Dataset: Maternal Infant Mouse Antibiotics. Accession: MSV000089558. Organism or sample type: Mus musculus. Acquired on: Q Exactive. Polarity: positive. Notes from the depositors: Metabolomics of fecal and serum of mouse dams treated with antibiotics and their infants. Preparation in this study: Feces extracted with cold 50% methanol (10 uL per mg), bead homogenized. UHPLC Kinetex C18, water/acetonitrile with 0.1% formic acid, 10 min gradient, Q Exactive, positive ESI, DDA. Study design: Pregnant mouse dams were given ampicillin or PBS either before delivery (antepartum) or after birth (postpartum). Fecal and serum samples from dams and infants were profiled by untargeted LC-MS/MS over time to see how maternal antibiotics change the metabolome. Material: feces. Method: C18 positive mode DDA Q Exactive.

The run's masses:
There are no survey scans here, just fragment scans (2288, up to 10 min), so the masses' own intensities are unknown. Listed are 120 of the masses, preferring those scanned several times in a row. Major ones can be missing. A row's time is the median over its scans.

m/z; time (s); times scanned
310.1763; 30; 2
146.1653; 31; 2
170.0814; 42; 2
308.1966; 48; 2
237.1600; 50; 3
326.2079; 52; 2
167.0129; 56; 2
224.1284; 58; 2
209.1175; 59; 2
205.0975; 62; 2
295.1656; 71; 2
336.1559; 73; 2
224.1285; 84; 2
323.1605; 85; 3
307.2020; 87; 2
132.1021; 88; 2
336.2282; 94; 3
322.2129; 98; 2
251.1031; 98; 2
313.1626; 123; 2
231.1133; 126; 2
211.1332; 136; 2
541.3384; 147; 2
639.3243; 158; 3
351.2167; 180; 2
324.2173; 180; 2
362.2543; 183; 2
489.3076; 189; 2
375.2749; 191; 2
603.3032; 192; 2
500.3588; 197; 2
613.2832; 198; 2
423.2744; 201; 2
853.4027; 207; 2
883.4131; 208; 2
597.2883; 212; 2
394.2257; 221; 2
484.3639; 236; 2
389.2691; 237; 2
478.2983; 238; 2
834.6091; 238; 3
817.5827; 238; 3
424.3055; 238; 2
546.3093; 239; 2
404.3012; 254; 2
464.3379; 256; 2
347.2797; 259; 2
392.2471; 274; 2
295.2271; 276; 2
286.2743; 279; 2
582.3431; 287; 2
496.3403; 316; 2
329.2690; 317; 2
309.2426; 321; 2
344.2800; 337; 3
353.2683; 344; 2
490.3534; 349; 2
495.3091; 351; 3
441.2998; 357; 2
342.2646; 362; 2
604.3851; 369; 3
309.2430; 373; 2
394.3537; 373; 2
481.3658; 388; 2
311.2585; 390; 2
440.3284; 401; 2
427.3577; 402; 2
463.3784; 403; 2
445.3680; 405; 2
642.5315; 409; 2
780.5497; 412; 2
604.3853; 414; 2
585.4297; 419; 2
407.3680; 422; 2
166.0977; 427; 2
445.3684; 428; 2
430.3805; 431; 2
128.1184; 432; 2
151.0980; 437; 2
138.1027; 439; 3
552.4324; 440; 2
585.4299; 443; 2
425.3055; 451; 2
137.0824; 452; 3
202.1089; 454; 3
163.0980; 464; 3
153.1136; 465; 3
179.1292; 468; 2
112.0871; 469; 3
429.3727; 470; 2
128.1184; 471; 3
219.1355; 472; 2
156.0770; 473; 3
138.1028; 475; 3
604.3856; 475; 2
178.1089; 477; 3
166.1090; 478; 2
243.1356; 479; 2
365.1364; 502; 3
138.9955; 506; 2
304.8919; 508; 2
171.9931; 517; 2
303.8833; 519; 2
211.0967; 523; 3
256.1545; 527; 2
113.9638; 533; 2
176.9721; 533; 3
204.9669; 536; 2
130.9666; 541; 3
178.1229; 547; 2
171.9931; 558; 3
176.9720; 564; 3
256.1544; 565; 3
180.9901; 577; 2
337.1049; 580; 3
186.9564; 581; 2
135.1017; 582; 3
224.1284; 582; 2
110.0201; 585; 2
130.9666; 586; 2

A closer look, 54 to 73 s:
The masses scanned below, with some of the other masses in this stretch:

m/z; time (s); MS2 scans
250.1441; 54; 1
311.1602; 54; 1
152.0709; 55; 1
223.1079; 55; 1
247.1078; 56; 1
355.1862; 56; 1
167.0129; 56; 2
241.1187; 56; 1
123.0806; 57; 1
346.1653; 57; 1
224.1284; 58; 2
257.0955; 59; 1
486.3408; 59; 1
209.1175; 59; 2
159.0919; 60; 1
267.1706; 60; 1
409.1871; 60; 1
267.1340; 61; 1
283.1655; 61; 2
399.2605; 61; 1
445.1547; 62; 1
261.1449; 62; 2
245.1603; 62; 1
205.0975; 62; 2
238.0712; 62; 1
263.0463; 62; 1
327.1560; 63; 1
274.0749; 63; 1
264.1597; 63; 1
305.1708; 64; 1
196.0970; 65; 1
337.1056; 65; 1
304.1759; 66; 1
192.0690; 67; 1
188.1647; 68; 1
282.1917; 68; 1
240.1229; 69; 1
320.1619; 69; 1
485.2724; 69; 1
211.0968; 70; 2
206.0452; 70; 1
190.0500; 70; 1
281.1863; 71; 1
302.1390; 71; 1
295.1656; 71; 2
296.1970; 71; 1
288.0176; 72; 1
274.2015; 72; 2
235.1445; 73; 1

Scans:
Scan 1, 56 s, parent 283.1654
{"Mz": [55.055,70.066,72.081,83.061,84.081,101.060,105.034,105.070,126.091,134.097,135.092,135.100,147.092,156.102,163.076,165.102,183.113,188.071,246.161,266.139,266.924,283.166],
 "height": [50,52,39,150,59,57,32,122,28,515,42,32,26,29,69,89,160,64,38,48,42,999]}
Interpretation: Ion formula probably C14H23N2O4+. (p = 0.78).
Peak assignments: 55.055 C4H7+; 70.066 C4H8N+; 72.081 C4H10N+; 83.061 C4H7N2+; 84.081 C5H10N+ loss of C9H13NO4; 101.060 C5H9O2+ loss of C9H14N2O2; 105.034 C7H5O+ loss of C7H18N2O3; 105.070 C8H9+ loss of C6H14N2O4; 126.091 C7H12NO+ loss of C7H11NO3; 134.097 C9H12N+ loss of C5H11NO4; 135.092 C8H11N2+ loss of C6H12O4; 147.092 C9H11N2+ loss of C5H12O4; 156.102 C8H14NO2+ loss of C6H9NO2; 163.076 C10H11O2+ loss of C4H12N2O2; 165.102 C9H13N2O+ loss of C5H10O3; 183.113 C9H15N2O2+ loss of C5H8O2; 188.071 C11H10NO2+; 266.139 C14H20NO4+ loss of NH3; 283.166 C14H23N2O4+ precursor

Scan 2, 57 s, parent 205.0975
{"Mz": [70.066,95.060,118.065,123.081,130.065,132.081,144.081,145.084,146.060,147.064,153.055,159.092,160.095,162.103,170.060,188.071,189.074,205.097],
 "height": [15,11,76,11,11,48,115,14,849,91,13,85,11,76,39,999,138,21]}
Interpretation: C11H12N2O2, seen as [M+H]+. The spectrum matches Tryptophan, NC(Cc1c[nH]c2ccccc12)C(=O)O (MSI level 2). Alternative with the same formula: O=C(O)CNCc1c[nH]c2ccccc12.
Peak assignments: 118.065 C8H8N+ loss of C3H5NO2; 130.065 C9H8N+ loss of C2H5NO2; 132.081 C9H10N+ loss of C2H3NO2; 144.081 C10H10N+ loss of CH3NO2; 146.060 C9H8NO+ loss of C2H5NO; 159.092 C10H11N2+ loss of CH2O2; 170.060 C11H8NO+ loss of H2O + NH3; 188.071 C11H10NO2+ loss of NH3; 205.097 C11H13N2O2+ precursor

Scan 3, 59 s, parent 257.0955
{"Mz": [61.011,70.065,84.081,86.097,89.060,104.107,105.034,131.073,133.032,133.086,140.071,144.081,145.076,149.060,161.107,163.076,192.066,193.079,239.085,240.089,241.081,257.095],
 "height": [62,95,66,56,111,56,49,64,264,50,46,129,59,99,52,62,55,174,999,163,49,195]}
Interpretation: Ion formula C11H17N2O3S+; adduct and structure open. (p = 0.97).
Peak assignments: 61.011 C2H5S+ loss of C9H12N2O3; 70.065 C4H8N+ loss of C7H9NO3S; 84.081 C5H10N+ loss of C6H7NO3S; 86.097 C5H12N+ loss of C6H5NO3S; 104.107 C5H14NO+ loss of C6H3NO2S; 105.034 C7H5O+ loss of C4H12N2O2S; 133.032 C5H9O2S+ loss of C6H8N2O; 140.071 C7H10NO2+ loss of C4H7NOS; 144.081 C10H10N+; 145.076 C9H9N2+; 149.060 C9H9O2+ loss of C2H8N2OS; 161.107 C10H13N2+ loss of CH4O3S; 163.076 C10H11O2+ loss of CH6N2OS; 192.066 C10H10NO3+; 193.079 C10H13N2S+ loss of CH2O2 + H2O; 239.085 C11H15N2O2S+ loss of H2O; 257.095 C11H17N2O3S+ precursor

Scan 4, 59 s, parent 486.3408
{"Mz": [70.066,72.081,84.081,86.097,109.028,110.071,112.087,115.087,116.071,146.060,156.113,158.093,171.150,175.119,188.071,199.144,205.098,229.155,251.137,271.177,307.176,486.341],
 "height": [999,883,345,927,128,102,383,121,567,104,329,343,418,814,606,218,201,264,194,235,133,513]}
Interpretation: By mass alone: 171.150 C9H19N2O+, 158.093 C6H12N3O2+, 156.113 C7H14N3O+, 116.071 C5H10NO2+, 115.087 C5H11N2O+, 112.087 C5H10N3+, 110.071 C5H8N3+, 109.028 C6H5O2+, 86.097 C5H12N+, 84.081 C5H10N+, 72.081 C4H10N+, 70.066 C4H8N+. No confident formula. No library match.

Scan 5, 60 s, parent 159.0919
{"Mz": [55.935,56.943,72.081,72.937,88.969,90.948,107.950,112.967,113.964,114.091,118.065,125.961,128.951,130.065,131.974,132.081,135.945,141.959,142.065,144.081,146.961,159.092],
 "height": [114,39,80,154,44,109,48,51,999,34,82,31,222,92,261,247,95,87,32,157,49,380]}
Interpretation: Ion formula probably C10H11N2+. Some main peaks are unassigned, so the spectrum may be mixed.

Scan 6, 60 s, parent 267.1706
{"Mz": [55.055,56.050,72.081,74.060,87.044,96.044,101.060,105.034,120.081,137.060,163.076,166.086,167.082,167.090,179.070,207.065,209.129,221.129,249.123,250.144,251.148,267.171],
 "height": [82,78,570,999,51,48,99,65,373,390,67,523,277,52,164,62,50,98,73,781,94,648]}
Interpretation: Ion formula C14H23N2O3+; adduct and structure open. (p = 0.99). Class: Phenols.
Peak assignments: 55.055 C4H7+; 56.050 C3H6N+; 72.081 C4H10N+ loss of C10H13NO3; 74.060 C3H8NO+ loss of C11H15NO2; 87.044 C4H7O2+ loss of C10H16N2O; 96.044 C5H6NO+ loss of C9H17NO2; 101.060 C5H9O2+ loss of C9H14N2O; 105.034 C7H5O+ loss of C7H18N2O2; 120.081 C8H10N+ loss of C6H13NO3; 137.060 C8H9O2+ loss of C6H14N2O; 163.076 C10H11O2+ loss of C4H12N2O; 166.086 C9H12NO2+ loss of C5H11NO; 167.082 C8H11N2O2+ loss of C6H12O; 179.070 C10H11O3+ loss of C4H12N2; 209.129 C11H17N2O2+ loss of C3H6O; 221.129 C12H17N2O2+ loss of C2H6O; 250.144 C14H20NO3+ loss of NH3; 267.171 C14H23N2O3+ precursor

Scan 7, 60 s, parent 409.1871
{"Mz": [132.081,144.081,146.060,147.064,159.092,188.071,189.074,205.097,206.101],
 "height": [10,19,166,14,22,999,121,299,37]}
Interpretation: Comes out with scan 2, and the two masses fit one molecule, C11H12N2O2, as [M+H]+ there and [2M+H]+ here. That would make the ion C22H25N4O4+.
Peak assignments: 146.060 C9H8NO+; 188.071 C11H10NO2+; 205.097 C11H13N2O2+

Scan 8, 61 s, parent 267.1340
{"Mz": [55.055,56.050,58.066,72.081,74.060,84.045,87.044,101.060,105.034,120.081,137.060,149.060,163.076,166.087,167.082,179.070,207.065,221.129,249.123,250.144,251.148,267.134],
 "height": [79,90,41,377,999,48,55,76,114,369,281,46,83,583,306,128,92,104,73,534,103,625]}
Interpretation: [M+H]+ of C13H18N2O4; a weak lead is H-Thr-Phe-OH, CC(O)C(N)C(=O)NC(Cc1ccccc1)C(=O)O or something close to it. (p = 0.58). Class: Carboxylic acids and derivatives.
Peak assignments: 55.055 C4H7+; 56.050 C3H6N+; 58.066 C3H8N+; 72.081 C4H10N+ loss of C9H9NO4; 74.060 C3H8NO+ loss of C10H11NO3; 84.045 C4H6NO+ loss of C9H13NO3; 87.044 C4H7O2+ loss of C9H12N2O2; 101.060 C5H9O2+ loss of C8H10N2O2; 105.034 C7H5O+ loss of C6H14N2O3; 120.081 C8H10N+ loss of C5H9NO4; 137.060 C8H9O2+ loss of C5H10N2O2; 149.060 C9H9O2+ loss of C4H10N2O2; 163.076 C10H11O2+ loss of C3H8N2O2; 166.087 C9H12NO2+ loss of C4H7NO2; 167.082 C8H11N2O2+ loss of C5H8O2; 179.070 C10H11O3+ loss of C3H8N2O; 207.065 C11H11O4+ loss of C2H8N2; 221.129 C12H17N2O2+ loss of CH2O2; 249.123 C13H17N2O3+ loss of H2O; 267.134 C13H19N2O4+ precursor

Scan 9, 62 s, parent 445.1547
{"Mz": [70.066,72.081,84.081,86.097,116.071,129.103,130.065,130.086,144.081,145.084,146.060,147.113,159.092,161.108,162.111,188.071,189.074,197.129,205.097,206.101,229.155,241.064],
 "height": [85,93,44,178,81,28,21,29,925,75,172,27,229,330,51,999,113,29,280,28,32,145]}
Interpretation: Formula candidates: C21H25N4O5S+ 0.70; C29H21N2O3+ 0.27. If right, neutral C21H24N4O5S, [M+H]+. If C21H25N4O5S+: fragments: 205.097 C11H13N2O2+, 188.071 C11H10NO2+, 161.108 C10H13N2+, 159.092 C10H11N2+, 146.060 C9H8NO+, 144.081 C10H10N+, 116.071 C5H10NO2+, 86.097 C5H12N+, 84.081 C5H10N+, 72.081 C4H10N+, 70.066 C4H8N+. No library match.

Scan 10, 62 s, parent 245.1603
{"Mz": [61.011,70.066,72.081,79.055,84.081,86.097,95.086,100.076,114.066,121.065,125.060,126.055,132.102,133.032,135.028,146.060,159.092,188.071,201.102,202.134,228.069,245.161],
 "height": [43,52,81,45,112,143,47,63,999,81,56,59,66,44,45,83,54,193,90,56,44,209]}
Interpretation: Ion C10H21N4O3+, likely [M+H]+ of C10H20N4O3; structure open. (p = 0.94). Class: Carboxylic acids and derivatives.
Peak assignments: 70.066 C4H8N+ loss of C6H13N3O3; 72.081 C4H10N+ loss of C6H11N3O3; 79.055 C6H7+ loss of C4H14N4O3; 84.081 C5H10N+ loss of C5H11N3O3; 86.097 C5H12N+ loss of C5H9N3O3; 95.086 C7H11+ loss of C3H10N4O3; 100.076 C5H10NO+ loss of C5H11N3O2; 114.066 C4H8N3O+ loss of C6H13NO2; 121.065 C8H9O+; 125.060 C7H9O2+ loss of C3H12N4O; 126.055 C6H8NO2+ loss of C4H13N3O; 132.102 C6H14NO2+ loss of C4H7N3O; 245.161 C10H21N4O3+ precursor
Structure candidates for C10H20N4O3 [M+H]+, most likely first: CCC(C)C(NC(=O)CN(C)C(=N)N)C(=O)O, p=0.06; CC(C)CC(NC(=O)CN(C)C(=N)N)C(=O)O, p=0.06; other, p=0.88

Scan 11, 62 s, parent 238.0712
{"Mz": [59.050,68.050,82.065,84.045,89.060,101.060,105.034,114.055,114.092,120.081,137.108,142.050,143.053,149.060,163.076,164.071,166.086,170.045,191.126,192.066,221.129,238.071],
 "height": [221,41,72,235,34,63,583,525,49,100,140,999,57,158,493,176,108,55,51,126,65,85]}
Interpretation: Likely O=C(CN1C(=O)CCC1C(=O)O)c1ccco1 (C11H11NO5, [M+H]+). (p = 0.74).
Peak assignments: 59.050 C3H7O+ loss of C8H5NO4; 68.050 C4H6N+ loss of C7H6O5; 82.065 C5H8N+ loss of C6H4O5; 84.045 C4H6NO+ loss of C7H6O4; 101.060 C5H9O2+ loss of C6H3NO3; 105.034 C7H5O+ loss of C4H7NO4; 114.055 C5H8NO2+ loss of C6H4O3; 120.081 C8H10N+ loss of C3H2O5; 142.050 C6H8NO3+ (piece *CN1C(=O)CCC1C(=O)O); 149.060 C9H9O2+ loss of C2H3NO3; 163.076 C10H11O2+ loss of CHNO3; 164.071 C9H10NO2+ loss of C2H2O3; 166.086 C9H12NO2+ loss of C2O3; 170.045 C7H8NO4+ (piece *C(=O)CN1C(=O)CCC1C(=O)O); 192.066 C10H10NO3+ loss of CH2O2; 238.071 C11H12NO5+ precursor
Structure candidates for C11H11NO5 [M+H]+, most likely first: O=C(CN1C(=O)CCC1C(=O)O)c1ccco1, p=0.74; other, p=0.26

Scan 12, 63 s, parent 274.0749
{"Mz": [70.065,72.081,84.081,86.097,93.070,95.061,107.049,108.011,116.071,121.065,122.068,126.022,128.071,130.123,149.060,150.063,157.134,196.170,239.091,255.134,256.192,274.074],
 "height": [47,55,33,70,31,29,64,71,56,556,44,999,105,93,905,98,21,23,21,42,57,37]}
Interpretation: Ion C11H16NO5S+, likely [M+H]+ of C11H15NO5S; structure open. (p = 0.99).
Peak assignments: 70.065 C4H8N+; 72.081 C4H10N+; 86.097 C5H12N+ loss of C6H4O5S; 107.049 C7H7O+ loss of C4H9NO4S; 108.011 C2H6NO2S+ loss of C9H10O3; 116.071 C5H10NO2+ loss of C6H6O3S; 121.065 C8H9O+ loss of C3H7NO4S; 126.022 C2H8NO3S+ loss of C9H8O2; 128.071 C6H10NO2+ loss of C5H6O3S; 149.060 C9H9O2+ loss of C2H7NO3S; 274.074 C11H16NO5S+ precursor
Structure candidates for C11H15NO5S [M+H]+, most likely first: O=C(CCc1cccc(O)c1)NCCS(=O)(=O)O (in silico), p=0.19; other, p=0.81

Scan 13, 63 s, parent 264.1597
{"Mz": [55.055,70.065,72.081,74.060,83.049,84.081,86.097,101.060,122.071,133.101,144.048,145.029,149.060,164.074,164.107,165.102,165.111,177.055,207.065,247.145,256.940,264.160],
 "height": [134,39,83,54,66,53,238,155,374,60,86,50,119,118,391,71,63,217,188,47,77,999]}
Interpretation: Ion formula probably C15H22NO3+. This spectrum alone may not be enough to confirm it. (p = 0.81).
Peak assignments: 55.055 C4H7+; 70.065 C4H8N+ loss of C11H14O3; 72.081 C4H10N+ loss of C11H12O3; 74.060 C3H8NO+ loss of C12H14O2; 83.049 C5H7O+ loss of C10H15NO2; 84.081 C5H10N+ loss of C10H12O3; 86.097 C5H12N+ loss of C10H10O3; 101.060 C5H9O2+ loss of C10H13NO; 145.029 C9H5O2+; 149.060 C9H9O2+ loss of C6H13NO; 164.107 C10H14NO+ loss of C5H8O2; 177.055 C10H9O3+ loss of C5H13N; 264.160 C15H22NO3+ precursor

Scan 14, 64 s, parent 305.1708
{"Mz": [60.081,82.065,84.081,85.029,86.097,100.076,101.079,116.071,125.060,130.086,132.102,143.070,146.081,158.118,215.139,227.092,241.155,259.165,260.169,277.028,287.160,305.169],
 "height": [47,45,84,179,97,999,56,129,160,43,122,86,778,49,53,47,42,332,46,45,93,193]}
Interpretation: Ion C13H25N2O6+, likely [M+H]+ of C13H24N2O6; structure open. (p = 1.00). Class: Carboxylic acids and derivatives.
Peak assignments: 60.081 C3H10N+; 82.065 C5H8N+; 84.081 C5H10N+; 85.029 C4H5O2+; 86.097 C5H12N+; 100.076 C5H10NO+; 116.071 C5H10NO2+ loss of C8H15NO4; 125.060 C7H9O2+ loss of C6H16N2O4; 130.086 C6H12NO2+ loss of C7H13NO4; 132.102 C6H14NO2+ loss of C7H11NO4; 143.070 C7H11O3+ loss of C6H14N2O3; 146.081 C6H12NO3+ loss of C7H13NO3; 158.118 C8H16NO2+ loss of C5H9NO4; 215.139 C10H19N2O3+ loss of C3H6O3; 227.092 C11H15O5+; 241.155 C12H21N2O3+ loss of CH2O2 + H2O; 259.165 C12H23N2O4+ loss of CH2O2; 287.160 C13H23N2O5+ loss of H2O; 305.169 C13H25N2O6+ precursor

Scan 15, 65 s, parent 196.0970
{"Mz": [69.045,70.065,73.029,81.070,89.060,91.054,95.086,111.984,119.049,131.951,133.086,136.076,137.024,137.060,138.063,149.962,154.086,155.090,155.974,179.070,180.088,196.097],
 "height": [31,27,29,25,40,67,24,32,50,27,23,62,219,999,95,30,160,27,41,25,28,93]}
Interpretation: C10H13NO3, [M+H]+: N-Acetyldopamine or an isomer (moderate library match). CC(=O)NCCc1ccc(O)c(O)c1. Class: Benzenoids > Phenols.
Peak assignments: 81.070 C6H9+ loss of C4H5NO3; 89.060 C4H9O2+ loss of C6H5NO; 91.054 C7H7+ loss of C3H7NO3; 95.086 C7H11+ loss of C3H3NO3; 119.049 C8H7O+ loss of C2H7NO2; 137.060 C8H9O2+ loss of C2H5NO; 154.086 C8H12NO2+ loss of C2H2O; 179.070 C10H11O3+ loss of NH3; 196.097 C10H14NO3+ precursor

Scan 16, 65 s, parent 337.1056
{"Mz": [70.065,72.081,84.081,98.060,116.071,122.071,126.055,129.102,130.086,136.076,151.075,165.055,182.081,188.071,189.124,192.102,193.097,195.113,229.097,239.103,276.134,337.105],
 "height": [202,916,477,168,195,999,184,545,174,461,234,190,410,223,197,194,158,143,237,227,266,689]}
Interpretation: By mass alone: 136.076 C8H10NO+, 130.086 C6H12NO2+, 129.102 C6H13N2O+, 126.055 C6H8NO2+, 122.071 C6H8N3+, 116.071 C5H10NO2+, 98.060 C5H8NO+, 84.081 C5H10N+, 72.081 C4H10N+, 70.065 C4H8N+. No confident formula. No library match.

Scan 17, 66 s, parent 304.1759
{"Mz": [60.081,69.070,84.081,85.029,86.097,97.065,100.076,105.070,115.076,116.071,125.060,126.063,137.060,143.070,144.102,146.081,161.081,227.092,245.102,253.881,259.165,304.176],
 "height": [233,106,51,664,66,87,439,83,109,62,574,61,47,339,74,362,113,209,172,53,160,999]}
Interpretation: CAR 7:1;O2, C14H25NO6, [M+H]+; acylcarnitine by its class-specific fragments. The places of the oxygens and of any double bond are not determined.
Peak assignments: 60.081 C3H10N+; 69.070 C5H9+; 84.081 C5H10N+; 85.029 C4H5O2+; 86.097 C5H12N+; 97.065 C6H9O+; 100.076 C5H10NO+; 105.070 C8H9+; 115.076 C6H11O2+ loss of C8H15NO4; 116.071 C5H10NO2+ loss of C9H16O4; 125.060 C7H9O2+ loss of C7H17NO4; 137.060 C8H9O2+; 143.070 C7H11O3+ loss of C7H15NO3; 144.102 C7H14NO2+ loss of C7H12O4; 146.081 C6H12NO3+ loss of C8H14O3; 161.081 C7H13O4+ loss of C7H13NO2; 227.092 C11H15O5+; 245.102 C11H17O6+ loss of C3H9N; 304.176 C14H26NO6+ precursor

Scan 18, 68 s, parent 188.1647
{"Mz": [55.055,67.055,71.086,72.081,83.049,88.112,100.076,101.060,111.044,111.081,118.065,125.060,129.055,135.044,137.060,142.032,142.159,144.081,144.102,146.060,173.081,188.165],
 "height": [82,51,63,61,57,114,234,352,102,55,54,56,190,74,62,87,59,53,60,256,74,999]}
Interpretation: Ion C10H22NO2+, likely [M+H]+ of C10H21NO2; structure open. (p = 0.97).
Peak assignments: 55.055 C4H7+ loss of C6H15NO2; 67.055 C5H7+; 71.086 C5H11+ loss of C5H11NO2; 72.081 C4H10N+ loss of C6H12O2; 83.049 C5H7O+; 88.112 C5H14N+ loss of C5H8O2; 100.076 C5H10NO+ loss of C5H12O; 101.060 C5H9O2+ loss of C5H13N; 111.081 C7H11O+; 142.159 C9H20N+ loss of CH2O2; 144.102 C7H14NO2+ loss of C3H8; 188.165 C10H22NO2+ precursor

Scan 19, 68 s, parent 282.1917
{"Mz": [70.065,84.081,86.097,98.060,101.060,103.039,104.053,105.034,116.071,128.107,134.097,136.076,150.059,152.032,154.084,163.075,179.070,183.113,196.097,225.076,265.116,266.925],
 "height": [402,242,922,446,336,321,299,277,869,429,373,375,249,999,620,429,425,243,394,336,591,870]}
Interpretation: Ion formula probably C12H28NO6+. This ion alone may not settle the call. (p = 0.50).
Peak assignments: 70.065 C4H8N+; 84.081 C5H10N+; 86.097 C5H12N+ loss of C7H16O6; 98.060 C5H8NO+; 101.060 C5H9O2+; 103.039 C4H7O3+; 105.034 C7H5O+; 116.071 C5H10NO2+; 128.107 C7H14NO+; 134.097 C9H12N+; 136.076 C8H10NO+

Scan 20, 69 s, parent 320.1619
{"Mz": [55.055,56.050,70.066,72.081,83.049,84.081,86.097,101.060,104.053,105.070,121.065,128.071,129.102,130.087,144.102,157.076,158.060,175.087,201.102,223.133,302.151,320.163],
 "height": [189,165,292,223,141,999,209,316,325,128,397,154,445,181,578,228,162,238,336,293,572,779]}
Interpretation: Precursor loses H2O to 302.151. By mass alone: 157.076 C10H9N2+, 144.102 C7H14NO2+, 130.087 C6H12NO2+, 129.102 C6H13N2O+, 128.071 C6H10NO2+, 121.065 C8H9O+, 105.070 C8H9+, 101.060 C5H9O2+, 86.097 C5H12N+, 84.081 C5H10N+, 83.049 C5H7O+, 72.081 C4H10N+, 70.066 C4H8N+, 56.050 C3H6N+, 55.055 C4H7+. No confident formula. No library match.

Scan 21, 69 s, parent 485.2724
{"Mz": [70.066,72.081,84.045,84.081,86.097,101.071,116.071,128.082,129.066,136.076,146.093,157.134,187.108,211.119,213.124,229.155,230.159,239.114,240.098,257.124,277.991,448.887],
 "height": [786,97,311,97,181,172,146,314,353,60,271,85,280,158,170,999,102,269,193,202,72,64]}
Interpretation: Ion C21H37N6O7+, likely [M+H]+ of C21H36N6O7; structure open. (p = 0.95). Class: Polypeptides.
Peak assignments: 70.066 C4H8N+; 72.081 C4H10N+; 84.045 C4H6NO+; 84.081 C5H10N+; 86.097 C5H12N+; 101.071 C4H9N2O+; 116.071 C5H10NO2+; 128.082 C5H10N3O+; 129.066 C5H9N2O2+; 136.076 C8H10NO+; 146.093 C5H12N3O2+; 157.134 C8H17N2O+; 187.108 C8H15N2O3+; 211.119 C9H15N4O2+; 213.124 C10H17N2O3+; 229.155 C11H21N2O3+; 239.114 C10H15N4O3+; 240.098 C10H14N3O4+; 257.124 C10H17N4O4+
Structure candidates for C21H36N6O7 [M+H]+, most likely first: CCC(C)C(NC(=O)C1CCCN1C(=O)C(CCC(N)=O)NC(=O)C(N)CCC(N)=O)C(=O)O (in silico), p=0.11; CC(C)CC(NC(=O)C1CCCN1C(=O)C(CCC(N)=O)NC(=O)C(N)CCC(N)=O)C(=O)O (in silico), p=0.06; other, p=0.83

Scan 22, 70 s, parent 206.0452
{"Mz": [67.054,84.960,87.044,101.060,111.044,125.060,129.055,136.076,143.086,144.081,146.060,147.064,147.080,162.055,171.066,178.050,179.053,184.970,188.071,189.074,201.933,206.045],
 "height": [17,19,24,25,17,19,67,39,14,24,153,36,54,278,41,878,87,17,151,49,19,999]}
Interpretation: Ion C10H8NO4+, likely [M+H]+ of C10H7NO4; structure open. (p = 0.97). Class: Quinolines and derivatives.
Peak assignments: 162.055 C9H8NO2+ loss of CO2; 178.050 C9H8NO3+ loss of CO; 206.045 C10H8NO4+ precursor
Structure candidates for C10H7NO4 [M+H]+, most likely first: xanthurenic acid, O=C(O)c1cc(O)c2cccc(O)c2n1, p=0.21; 6-hydroxykynurenic acid, O=C(O)c1cc(=O)c2cc(O)ccc2[nH]1, p=0.04; other, p=0.75

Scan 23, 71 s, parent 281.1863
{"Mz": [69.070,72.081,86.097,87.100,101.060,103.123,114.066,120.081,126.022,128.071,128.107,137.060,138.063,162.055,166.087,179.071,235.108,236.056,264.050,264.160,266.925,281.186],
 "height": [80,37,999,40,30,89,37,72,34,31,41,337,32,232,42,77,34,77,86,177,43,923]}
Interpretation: Ion C15H25N2O3+, likely [M+H]+ of C15H24N2O3; structure open. (p = 0.97). Class: Phenols.
Peak assignments: 69.070 C5H9+; 86.097 C5H12N+ loss of C10H13NO3; 103.123 C5H15N2+ loss of C10H10O3; 120.081 C8H10N+ loss of C7H15NO3; 128.107 C7H14NO+ loss of C8H11NO2; 137.060 C8H9O2+ loss of C7H16N2O; 166.087 C9H12NO2+ loss of C6H13NO; 179.071 C10H11O3+ loss of C5H14N2; 264.160 C15H22NO3+ loss of NH3; 281.186 C15H25N2O3+ precursor
Structure candidates for C15H24N2O3 [M+H]+, most likely first: COc1cc(CCC(=O)NCCCCCN)ccc1O (in silico), p=0.19; other, p=0.81

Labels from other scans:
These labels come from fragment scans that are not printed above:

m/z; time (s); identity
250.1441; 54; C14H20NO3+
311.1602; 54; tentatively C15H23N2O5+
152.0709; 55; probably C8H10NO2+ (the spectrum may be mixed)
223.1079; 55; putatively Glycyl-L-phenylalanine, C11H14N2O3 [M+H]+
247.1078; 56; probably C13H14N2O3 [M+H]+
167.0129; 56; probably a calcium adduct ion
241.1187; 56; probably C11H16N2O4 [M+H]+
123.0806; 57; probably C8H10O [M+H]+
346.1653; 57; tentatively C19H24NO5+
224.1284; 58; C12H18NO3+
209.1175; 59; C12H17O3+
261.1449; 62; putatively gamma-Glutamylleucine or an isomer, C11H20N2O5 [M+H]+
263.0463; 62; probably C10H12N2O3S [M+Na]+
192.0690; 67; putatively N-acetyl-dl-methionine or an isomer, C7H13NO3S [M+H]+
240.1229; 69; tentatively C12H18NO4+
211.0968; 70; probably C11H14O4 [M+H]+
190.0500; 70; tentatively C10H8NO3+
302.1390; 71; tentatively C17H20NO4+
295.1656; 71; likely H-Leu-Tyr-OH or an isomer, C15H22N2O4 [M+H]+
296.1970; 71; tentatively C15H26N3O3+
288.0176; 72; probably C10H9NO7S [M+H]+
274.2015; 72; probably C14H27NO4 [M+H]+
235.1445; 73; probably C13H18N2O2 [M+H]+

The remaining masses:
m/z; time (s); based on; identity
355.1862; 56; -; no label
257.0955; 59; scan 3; C11H17N2O3S+
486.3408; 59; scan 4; no label
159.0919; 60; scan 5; tentatively C10H11N2+ (the spectrum may be mixed)
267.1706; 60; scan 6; C14H23N2O3+
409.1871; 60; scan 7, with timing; probably [2M+H]+ of the molecule that gives 205.0975 (putatively Tryptophan or an isomer)
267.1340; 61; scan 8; tentatively H-Thr-Phe-OH or an isomer, C13H18N2O4 [M+H]+
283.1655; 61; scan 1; tentatively C14H23N2O4+
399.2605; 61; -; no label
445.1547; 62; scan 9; no label
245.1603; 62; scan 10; probably C10H20N4O3 [M+H]+
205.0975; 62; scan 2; putatively Tryptophan or an isomer, C11H12N2O2 [M+H]+
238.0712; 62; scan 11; likely O=C(CN1C(=O)CCC1C(=O)O)c1ccco1, C11H11NO5 [M+H]+
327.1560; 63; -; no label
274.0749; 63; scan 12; probably C11H15NO5S [M+H]+
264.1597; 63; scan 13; tentatively C15H22NO3+
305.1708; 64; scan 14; probably C13H24N2O6 [M+H]+
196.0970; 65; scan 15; tentatively N-Acetyldopamine or an isomer, C10H13NO3 [M+H]+
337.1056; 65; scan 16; no label
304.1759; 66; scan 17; CAR 7:1;O2, C14H25NO6 [M+H]+
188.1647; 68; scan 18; probably C10H21NO2 [M+H]+
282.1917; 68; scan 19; tentatively C12H28NO6+
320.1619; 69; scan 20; no label
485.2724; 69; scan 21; probably C21H36N6O7 [M+H]+
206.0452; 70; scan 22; probably C10H7NO4 [M+H]+
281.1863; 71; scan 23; probably C15H24N2O3 [M+H]+

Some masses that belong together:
- At 62 s, 2 masses probably come from one molecule, putatively Tryptophan or an isomer (C11H12N2O2): 205.0975 [M+H]+ and 409.1871 [2M+H]+.